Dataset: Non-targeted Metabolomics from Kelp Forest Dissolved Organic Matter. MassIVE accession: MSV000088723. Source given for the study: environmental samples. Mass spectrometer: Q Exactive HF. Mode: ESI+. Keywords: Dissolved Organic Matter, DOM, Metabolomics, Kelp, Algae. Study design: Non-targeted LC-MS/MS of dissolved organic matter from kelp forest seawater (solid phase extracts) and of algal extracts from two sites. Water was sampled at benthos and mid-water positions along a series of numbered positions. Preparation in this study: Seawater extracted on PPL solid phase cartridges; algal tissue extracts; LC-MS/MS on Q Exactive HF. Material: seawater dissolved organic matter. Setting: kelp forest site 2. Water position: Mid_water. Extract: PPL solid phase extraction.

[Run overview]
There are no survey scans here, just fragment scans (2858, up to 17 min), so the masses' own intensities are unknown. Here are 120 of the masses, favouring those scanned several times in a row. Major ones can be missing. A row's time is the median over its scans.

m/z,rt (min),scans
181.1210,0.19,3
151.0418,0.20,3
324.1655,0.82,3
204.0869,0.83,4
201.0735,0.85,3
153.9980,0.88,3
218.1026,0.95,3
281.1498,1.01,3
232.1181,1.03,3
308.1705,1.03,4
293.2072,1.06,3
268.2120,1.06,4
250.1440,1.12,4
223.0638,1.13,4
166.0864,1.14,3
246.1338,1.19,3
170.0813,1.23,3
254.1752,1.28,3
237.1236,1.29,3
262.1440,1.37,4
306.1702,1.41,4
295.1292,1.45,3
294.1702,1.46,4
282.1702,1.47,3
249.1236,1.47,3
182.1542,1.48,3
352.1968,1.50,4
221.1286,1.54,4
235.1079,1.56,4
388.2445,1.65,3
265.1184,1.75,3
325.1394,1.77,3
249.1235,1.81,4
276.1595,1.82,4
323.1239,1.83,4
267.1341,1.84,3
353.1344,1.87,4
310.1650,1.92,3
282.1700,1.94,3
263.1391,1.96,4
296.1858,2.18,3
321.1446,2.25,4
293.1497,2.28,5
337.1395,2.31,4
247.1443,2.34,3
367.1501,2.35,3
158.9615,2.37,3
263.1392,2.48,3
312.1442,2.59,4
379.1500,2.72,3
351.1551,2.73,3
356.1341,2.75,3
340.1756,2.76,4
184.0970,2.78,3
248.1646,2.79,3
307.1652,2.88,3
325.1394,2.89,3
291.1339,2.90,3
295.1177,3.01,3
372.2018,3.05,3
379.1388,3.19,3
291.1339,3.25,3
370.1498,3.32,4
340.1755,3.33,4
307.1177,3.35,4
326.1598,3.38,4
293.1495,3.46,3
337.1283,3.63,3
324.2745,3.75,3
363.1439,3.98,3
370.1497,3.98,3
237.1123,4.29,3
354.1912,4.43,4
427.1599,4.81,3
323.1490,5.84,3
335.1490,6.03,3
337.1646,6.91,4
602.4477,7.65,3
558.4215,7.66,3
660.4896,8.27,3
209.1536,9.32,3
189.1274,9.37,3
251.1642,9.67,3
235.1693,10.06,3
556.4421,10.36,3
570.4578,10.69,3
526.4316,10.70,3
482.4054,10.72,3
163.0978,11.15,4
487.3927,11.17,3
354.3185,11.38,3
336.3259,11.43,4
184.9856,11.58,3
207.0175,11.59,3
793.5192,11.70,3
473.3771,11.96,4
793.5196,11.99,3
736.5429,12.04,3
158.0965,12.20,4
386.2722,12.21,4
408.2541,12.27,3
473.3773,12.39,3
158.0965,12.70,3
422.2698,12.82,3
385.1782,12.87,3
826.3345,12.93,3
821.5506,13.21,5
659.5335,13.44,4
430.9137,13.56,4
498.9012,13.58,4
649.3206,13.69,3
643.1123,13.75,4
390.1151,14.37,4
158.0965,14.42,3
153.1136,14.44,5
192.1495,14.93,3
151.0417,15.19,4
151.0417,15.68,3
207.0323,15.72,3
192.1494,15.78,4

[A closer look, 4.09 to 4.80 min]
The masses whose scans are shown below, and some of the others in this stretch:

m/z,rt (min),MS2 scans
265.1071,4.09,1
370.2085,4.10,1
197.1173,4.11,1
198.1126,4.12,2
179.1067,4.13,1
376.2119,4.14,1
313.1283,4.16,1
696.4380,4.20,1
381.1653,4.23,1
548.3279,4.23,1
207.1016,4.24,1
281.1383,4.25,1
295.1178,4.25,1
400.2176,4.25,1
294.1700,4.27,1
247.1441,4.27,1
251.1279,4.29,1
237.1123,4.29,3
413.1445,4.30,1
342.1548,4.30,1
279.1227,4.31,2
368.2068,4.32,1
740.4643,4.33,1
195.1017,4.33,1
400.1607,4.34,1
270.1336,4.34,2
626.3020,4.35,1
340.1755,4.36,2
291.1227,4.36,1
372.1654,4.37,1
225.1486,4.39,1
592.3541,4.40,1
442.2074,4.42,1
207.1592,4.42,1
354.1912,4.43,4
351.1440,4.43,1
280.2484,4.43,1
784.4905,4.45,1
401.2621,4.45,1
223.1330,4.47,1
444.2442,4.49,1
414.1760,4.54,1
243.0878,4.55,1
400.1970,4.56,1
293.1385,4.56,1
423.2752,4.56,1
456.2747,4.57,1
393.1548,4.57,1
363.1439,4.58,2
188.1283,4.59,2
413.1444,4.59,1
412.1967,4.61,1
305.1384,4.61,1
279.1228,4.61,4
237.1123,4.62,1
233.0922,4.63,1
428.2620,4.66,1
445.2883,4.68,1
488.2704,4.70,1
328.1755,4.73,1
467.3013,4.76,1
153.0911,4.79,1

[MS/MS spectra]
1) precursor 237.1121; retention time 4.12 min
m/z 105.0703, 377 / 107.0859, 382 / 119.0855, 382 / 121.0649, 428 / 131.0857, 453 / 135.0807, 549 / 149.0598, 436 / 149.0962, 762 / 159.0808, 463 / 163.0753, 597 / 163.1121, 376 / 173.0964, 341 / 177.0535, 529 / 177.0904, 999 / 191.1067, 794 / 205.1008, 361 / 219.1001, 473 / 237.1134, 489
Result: Losses from the precursor: CH2O2 to 191.1067, C2H4O2 to 177.0904, C2H2O3 to 163.1121, C5H8O4 to 105.0703. Peaks explained: 191.1067 C12H15O2+, 163.0753 C10H11O2+, 149.0962 C10H13O+. C13H17O4+; most likely C13H16O4 as [M+H]+. No structure assigned. Estimated probability 0.82.

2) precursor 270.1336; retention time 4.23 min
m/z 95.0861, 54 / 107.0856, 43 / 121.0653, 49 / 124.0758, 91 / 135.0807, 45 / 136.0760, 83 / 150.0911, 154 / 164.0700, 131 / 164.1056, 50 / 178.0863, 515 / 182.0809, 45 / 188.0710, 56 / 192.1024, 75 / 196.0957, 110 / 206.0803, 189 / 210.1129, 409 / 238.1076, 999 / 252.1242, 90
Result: Ion formula C13H20NO5+; adduct and structure open. Estimated probability 1.00.

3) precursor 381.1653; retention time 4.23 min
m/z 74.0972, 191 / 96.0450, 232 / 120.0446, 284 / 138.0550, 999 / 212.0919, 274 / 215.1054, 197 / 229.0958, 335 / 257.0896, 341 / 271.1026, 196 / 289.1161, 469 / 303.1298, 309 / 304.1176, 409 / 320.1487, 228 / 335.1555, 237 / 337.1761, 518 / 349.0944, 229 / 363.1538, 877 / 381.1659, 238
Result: Probably not a sample metabolite as such: calcium adduct ion, CaC18H31NO3S+. Estimated probability 0.51.

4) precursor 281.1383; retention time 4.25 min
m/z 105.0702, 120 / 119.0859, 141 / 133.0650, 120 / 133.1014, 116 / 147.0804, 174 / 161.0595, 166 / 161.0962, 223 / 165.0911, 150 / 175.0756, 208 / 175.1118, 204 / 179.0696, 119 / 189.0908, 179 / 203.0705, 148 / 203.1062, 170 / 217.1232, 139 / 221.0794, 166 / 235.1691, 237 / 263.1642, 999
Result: Losses from the precursor: CH2O2 + H2O to 217.1232, C6H10O5 to 119.0859. C15H21O5+; most likely C15H20O5 as [M+H]+. No structure assigned. Estimated probability 0.81.

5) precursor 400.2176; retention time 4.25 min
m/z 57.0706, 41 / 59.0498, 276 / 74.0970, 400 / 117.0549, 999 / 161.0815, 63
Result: Best ion formula, uncertain: C16H34NO10+. Estimated probability 0.78.

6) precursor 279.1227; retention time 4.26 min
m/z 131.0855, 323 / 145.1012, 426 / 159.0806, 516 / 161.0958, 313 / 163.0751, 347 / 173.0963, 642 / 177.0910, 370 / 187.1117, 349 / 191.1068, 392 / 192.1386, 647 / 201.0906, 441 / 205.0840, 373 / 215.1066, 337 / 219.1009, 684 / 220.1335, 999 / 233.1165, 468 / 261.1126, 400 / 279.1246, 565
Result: Losses from the precursor: H2O to 261.1126, CH2O2 + H2O to 215.1066. C15H19O5+; most likely C15H18O5 as [M+H]+. No structure assigned. Estimated probability 0.91.

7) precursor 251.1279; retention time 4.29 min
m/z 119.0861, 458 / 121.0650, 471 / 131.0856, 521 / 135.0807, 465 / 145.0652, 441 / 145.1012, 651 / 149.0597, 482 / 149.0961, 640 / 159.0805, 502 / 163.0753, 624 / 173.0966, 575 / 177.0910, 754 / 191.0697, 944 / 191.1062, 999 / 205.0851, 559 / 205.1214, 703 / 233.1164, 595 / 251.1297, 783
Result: Losses from the precursor: C2H4O2 to 191.1062, C5H8O4 to 119.0861. Fragments: 177.0910 C11H13O2+, 145.1012 C11H13+. C14H19O4+; most likely C14H18O4 as [M+H]+. No structure assigned. Estimated probability 0.84.

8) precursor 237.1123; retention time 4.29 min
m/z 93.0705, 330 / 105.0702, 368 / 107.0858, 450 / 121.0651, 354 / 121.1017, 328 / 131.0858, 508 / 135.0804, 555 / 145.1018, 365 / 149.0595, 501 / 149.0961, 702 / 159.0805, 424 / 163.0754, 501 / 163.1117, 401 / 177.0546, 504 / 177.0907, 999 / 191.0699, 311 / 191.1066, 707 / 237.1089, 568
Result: Losses from the precursor: CH2O2 to 191.1066, C2H4O2 to 177.0907, C2H2O3 to 163.1117, C5H8O4 to 105.0702. Small ions: 159.0805 C11H11O+, 149.0961 C10H13O+, 135.0804 C9H11O+, 131.0858 C10H11+, 107.0858 C8H11+.

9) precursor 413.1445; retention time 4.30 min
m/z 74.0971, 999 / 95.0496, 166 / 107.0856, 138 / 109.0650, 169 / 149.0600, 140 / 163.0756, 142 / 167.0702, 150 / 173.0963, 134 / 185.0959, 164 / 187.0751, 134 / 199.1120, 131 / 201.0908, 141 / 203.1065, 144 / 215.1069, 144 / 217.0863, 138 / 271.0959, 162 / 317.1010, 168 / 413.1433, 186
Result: Assigned product ions: 185.0959 C13H13O+, 109.0650 C7H9O+, 95.0496 C6H7O+. Best ion formula, uncertain: C19H25O10+. Estimated probability 0.54.

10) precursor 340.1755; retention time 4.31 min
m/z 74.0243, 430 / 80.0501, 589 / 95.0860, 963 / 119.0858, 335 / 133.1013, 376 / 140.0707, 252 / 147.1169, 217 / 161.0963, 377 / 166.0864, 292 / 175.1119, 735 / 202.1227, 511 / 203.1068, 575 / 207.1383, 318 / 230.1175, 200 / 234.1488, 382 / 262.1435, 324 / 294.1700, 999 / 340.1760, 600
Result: Losses from the precursor: CH2O2 to 294.1700. C17H26NO6+; most likely C17H25NO6 as [M+H]+. No structure assigned. Estimated probability 0.81.

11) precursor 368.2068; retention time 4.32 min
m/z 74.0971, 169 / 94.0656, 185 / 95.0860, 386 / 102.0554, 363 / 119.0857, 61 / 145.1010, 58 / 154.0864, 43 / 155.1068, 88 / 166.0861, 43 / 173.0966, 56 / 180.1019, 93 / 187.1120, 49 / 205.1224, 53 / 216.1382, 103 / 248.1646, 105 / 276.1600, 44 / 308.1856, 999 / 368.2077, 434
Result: Losses from the precursor: C2H4O2 to 308.1856. C19H30NO6+; most likely C19H29NO6 as [M+H]+. No structure assigned. Estimated probability 0.89.

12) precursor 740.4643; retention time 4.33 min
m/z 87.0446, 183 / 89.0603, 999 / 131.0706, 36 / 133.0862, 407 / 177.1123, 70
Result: Peaks explained: 177.1123 C8H17O4+, 133.0862 C6H13O3+, 89.0603 C4H9O2+, 87.0446 C4H7O2+. Likely HO-PEG16-OH, OCCOCCOCCOCCOCCOCCOCCOCCOCCOCCOCCOCCOCCOCCOCCOCCO (C32H66O17, [M+NH4]+). Estimated probability 0.84.
Ranked candidates for C32H66O17 [M+NH4]+: 0.84 HO-PEG16-OH, OCCOCCOCCOCCOCCOCCOCCOCCOCCOCCOCCOCCOCCOCCOCCOCCO; 0.16 something else

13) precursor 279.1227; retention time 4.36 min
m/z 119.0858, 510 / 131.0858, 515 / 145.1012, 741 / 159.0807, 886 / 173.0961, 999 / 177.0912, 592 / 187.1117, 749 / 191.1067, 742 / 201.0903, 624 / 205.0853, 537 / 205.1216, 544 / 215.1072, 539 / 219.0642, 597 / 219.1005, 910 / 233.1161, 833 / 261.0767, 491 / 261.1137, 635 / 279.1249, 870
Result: Fragments: 187.1117 C13H15O+, 173.0961 C12H13O+, 159.0807 C11H11O+. Ion formula C15H19O5+; adduct and structure open. Estimated probability 1.00.

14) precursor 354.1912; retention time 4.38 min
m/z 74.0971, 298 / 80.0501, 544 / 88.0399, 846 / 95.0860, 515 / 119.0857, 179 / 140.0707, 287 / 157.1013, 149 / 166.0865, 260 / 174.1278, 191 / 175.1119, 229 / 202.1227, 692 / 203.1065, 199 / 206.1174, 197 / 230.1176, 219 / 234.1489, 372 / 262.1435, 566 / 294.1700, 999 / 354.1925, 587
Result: C18H28NO6+; most likely C18H27NO6 as [M+H]+. No structure assigned. Estimated probability 0.96.
Ranked candidates for C18H27NO6 [M+H]+: 0.14 COC(=O)CC1C(C(C)=CC=CC(C)C(=O)OC)CNC1C(=O)OC (in silico); 0.86 something else

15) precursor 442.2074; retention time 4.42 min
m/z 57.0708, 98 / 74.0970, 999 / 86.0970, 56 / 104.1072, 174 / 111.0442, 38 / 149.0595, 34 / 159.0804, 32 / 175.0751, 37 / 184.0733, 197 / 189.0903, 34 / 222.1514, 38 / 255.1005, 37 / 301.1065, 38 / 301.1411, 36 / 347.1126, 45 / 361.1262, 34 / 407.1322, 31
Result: Small ions: 104.1072 C5H14NO+, 86.0970 C5H12N+, 74.0970 C4H12N+. Often a marker: 104.1072 (choline); isomers are possible.

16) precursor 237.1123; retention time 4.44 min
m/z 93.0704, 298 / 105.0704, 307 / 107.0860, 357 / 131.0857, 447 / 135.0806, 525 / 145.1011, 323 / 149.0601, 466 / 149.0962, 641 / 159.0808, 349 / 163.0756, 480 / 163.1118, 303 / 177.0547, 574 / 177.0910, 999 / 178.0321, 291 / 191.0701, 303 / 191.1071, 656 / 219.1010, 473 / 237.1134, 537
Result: Ion formula C13H17O4+; adduct and structure open. Estimated probability 1.00.

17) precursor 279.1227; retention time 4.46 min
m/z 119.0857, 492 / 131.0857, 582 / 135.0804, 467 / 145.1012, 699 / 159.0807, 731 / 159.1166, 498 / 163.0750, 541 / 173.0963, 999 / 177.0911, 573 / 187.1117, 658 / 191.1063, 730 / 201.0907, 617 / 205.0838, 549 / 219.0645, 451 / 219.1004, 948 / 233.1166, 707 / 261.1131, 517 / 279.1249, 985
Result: Assigned product ions: 173.0963 C12H13O+, 159.0807 C11H11O+. Ion formula C15H19O5+; adduct and structure open. Estimated probability 1.00.

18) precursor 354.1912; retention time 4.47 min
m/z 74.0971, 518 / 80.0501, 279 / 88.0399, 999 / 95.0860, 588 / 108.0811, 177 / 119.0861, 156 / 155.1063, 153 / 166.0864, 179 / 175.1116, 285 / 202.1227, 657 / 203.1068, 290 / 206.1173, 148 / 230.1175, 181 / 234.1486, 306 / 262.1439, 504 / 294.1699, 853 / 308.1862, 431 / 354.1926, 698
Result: Fragment formulas: 202.1227 C13H16NO+, 88.0399 C3H6NO2+. C18H28NO6+; most likely C18H27NO6 as [M+H]+. No structure assigned. Estimated probability 0.93.
Ranked candidates for C18H27NO6 [M+H]+: 0.14 COC(=O)CC1C(C(C)=CC=CC(C)C(=O)OC)CNC1C(=O)OC (in silico); 0.86 something else

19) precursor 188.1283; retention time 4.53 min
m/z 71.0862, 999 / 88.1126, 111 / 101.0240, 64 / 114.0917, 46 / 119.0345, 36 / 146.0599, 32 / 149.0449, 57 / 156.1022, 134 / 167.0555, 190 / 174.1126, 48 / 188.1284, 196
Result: C9H18NO3+; most likely C9H17NO3 as [M+H]+. No structure assigned. Estimated probability 0.94.

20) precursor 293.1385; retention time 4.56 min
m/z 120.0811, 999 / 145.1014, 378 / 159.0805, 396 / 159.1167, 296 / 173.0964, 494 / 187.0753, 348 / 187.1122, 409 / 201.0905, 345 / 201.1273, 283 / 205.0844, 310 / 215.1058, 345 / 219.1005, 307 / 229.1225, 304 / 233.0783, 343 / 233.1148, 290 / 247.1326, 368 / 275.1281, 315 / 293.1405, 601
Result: Losses from the precursor: H2O to 275.1281, CH2O2 to 247.1326, CH2O2 + H2O to 229.1225. Small ions: 159.0805 C11H11O+, 145.1014 C11H13+, 120.0811 C8H10N+. Often a marker: 120.0811 (phenylalanine immonium); isomers are possible.

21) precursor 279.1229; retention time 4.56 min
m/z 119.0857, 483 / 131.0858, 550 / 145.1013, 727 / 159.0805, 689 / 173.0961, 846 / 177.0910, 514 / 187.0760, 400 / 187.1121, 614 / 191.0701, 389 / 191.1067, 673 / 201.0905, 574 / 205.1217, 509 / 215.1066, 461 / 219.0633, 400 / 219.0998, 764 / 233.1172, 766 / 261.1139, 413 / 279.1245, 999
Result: Ion formula C15H19O5+; adduct and structure open. Estimated probability 1.00.

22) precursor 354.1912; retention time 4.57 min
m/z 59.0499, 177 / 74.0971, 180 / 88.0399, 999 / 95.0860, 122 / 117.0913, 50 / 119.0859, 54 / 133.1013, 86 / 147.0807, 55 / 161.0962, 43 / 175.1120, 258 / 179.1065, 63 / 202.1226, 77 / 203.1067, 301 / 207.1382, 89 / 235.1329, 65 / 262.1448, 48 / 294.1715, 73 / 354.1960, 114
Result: Fragment formulas: 203.1067 C13H15O2+, 88.0399 C3H6NO2+. C18H28NO6+; most likely C18H27NO6 as [M+H]+. No structure assigned. Estimated probability 0.88.
Ranked candidates for C18H27NO6 [M+H]+: 0.14 COC(=O)CC1C(C(C)=CC=CC(C)C(=O)OC)CNC1C(=O)OC (in silico); 0.86 something else

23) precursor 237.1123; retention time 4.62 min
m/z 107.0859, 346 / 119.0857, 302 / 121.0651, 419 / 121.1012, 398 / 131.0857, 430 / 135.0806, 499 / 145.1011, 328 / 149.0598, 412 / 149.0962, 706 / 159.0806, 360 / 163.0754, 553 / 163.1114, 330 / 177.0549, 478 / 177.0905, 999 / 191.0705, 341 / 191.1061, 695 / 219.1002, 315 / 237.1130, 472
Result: Losses from the precursor: C2H6O to 191.0705, C2H4O2 to 177.0905, C2H2O3 to 163.1114. Peaks explained: 163.0754 C10H11O2+, 149.0962 C10H13O+. Ion formula C13H17O4+; adduct and structure open. Estimated probability 1.00.

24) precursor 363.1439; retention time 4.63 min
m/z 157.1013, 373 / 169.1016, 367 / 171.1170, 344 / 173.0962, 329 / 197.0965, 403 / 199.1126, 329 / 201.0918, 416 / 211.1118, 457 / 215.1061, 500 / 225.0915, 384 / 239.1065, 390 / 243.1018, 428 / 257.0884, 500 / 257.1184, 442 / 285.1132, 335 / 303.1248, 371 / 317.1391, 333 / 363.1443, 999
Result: Losses from the precursor: CH2O2 to 317.1391, C2H4O2 to 303.1248, C6H10O5 to 201.0918. Assigned product ions: 257.1184 C16H17O3+, 243.1018 C15H15O3+, 239.1065 C16H15O2+, 211.1118 C15H15O+, 201.0918 C13H13O2+, 197.0965 C14H13O+. C19H23O7+; most likely C19H22O7 as [M+H]+. No structure assigned. Estimated probability 0.91.
Ranked candidates for C19H22O7 [M+H]+: 0.28 Nagilactone C, CC(C)c1oc(=O)cc2c1C(O)C1OC(=O)C3(C)C(O)C4OC4C2(C)C13; 0.72 something else

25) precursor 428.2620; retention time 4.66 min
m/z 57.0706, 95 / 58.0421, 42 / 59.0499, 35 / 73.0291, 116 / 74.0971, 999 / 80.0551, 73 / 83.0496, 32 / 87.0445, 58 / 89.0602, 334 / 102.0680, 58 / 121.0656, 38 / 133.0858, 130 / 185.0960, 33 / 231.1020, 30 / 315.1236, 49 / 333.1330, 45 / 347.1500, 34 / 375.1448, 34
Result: Small ions: 89.0602 C4H9O2+, 87.0445 C4H7O2+, 74.0971 C4H12N+, 73.0291 C3H5O2+. Often a marker: 89.0602 (polyethylene glycol unit); isomers are possible.

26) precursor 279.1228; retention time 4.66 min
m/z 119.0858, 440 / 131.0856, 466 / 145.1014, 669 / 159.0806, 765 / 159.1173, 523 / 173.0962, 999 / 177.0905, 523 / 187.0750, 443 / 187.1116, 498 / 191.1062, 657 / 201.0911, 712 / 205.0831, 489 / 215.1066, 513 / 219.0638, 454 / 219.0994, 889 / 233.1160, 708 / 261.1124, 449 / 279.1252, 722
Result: Losses from the precursor: H2O to 261.1124, CH2O2 + H2O to 215.1066. Small ions: 173.0962 C12H13O+, 159.1173 C12H15+, 159.0806 C11H11O+, 145.1014 C11H13+, 131.0856 C10H11+.

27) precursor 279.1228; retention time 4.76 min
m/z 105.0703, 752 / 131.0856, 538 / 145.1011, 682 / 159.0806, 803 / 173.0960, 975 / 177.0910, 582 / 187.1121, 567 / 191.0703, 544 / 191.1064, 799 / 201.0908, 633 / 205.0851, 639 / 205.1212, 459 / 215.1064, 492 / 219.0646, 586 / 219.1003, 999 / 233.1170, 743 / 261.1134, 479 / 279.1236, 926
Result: Losses from the precursor: H2O to 261.1134, CH2O2 to 233.1170, CH2O2 + H2O to 215.1064. Fragment formulas: 191.1064 C12H15O2+, 173.0960 C12H13O+, 159.0806 C11H11O+. Ion formula C15H19O5+; adduct and structure open. Estimated probability 1.00.

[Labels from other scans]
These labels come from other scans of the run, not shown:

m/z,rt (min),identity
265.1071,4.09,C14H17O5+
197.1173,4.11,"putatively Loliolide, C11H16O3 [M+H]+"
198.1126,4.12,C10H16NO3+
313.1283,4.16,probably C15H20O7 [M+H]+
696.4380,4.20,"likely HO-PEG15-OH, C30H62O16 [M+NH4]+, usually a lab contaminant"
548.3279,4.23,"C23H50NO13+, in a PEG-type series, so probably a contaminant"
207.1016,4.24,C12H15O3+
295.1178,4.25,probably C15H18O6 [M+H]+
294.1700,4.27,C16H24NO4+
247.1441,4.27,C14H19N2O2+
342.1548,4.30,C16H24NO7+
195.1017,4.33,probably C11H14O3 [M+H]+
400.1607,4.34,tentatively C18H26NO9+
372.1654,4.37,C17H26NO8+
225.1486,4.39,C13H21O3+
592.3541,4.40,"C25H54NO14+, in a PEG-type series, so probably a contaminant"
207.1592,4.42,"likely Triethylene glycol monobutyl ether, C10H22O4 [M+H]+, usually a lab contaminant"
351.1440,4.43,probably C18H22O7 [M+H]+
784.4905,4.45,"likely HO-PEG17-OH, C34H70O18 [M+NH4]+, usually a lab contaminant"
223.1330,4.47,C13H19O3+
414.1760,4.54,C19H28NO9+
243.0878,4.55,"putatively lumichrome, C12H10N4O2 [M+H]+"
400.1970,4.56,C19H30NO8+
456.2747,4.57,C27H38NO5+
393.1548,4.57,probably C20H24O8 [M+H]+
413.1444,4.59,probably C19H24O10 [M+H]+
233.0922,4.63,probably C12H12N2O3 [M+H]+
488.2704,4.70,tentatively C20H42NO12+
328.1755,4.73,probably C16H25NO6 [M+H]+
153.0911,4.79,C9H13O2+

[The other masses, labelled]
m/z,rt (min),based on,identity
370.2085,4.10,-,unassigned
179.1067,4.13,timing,probably [M+H-H2O]+ of the molecule that gives 197.1173 (putatively Loliolide)
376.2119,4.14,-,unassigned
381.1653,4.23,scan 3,probably a calcium adduct ion
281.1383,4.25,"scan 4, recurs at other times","probably C15H20O5 [M+H]+ (perhaps background, or a peak's tail)"
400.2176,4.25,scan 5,tentatively C16H34NO10+
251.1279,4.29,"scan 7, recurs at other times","probably C14H18O4 [M+H]+ (perhaps background, or a peak's tail)"
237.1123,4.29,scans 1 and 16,probably C13H16O4 [M+H]+
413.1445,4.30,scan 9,tentatively C19H25O10+
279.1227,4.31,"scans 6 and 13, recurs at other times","probably C15H18O5 [M+H]+ (perhaps background, or a peak's tail)"
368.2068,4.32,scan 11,probably C19H29NO6 [M+H]+
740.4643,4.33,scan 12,"likely HO-PEG16-OH, C32H66O17 [M+NH4]+, usually a lab contaminant"
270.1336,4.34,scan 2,C13H20NO5+
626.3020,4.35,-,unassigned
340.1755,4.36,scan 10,probably C17H25NO6 [M+H]+
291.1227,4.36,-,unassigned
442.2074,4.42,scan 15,unassigned
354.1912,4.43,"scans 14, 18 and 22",probably C18H27NO6 [M+H]+
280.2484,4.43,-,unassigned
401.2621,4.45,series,"probably an ethoxylated polymer, one of a series with steps of C2H4O"
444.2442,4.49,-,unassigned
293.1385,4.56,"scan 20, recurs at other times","unassigned (perhaps background, or a peak's tail)"
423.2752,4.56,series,"probably an ethoxylated polymer, one of a series with steps of C2H4O"
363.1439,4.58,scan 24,probably C19H22O7 [M+H]+
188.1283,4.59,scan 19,probably C9H17NO3 [M+H]+
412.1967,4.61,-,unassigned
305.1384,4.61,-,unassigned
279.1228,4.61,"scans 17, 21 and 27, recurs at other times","C15H19O5+ (perhaps background, or a peak's tail)"
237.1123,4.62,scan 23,C13H17O4+
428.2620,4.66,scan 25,unassigned
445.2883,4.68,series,"probably an ethoxylated polymer, one of a series with steps of C2H4O"
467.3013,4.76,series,"probably an ethoxylated polymer, one of a series with steps of C2H4O"

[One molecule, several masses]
- At 4.11 min, 2 masses probably come from one molecule, putatively Loliolide (C11H16O3): 197.1173 [M+H]+ and 179.1067 [M+H-H2O]+.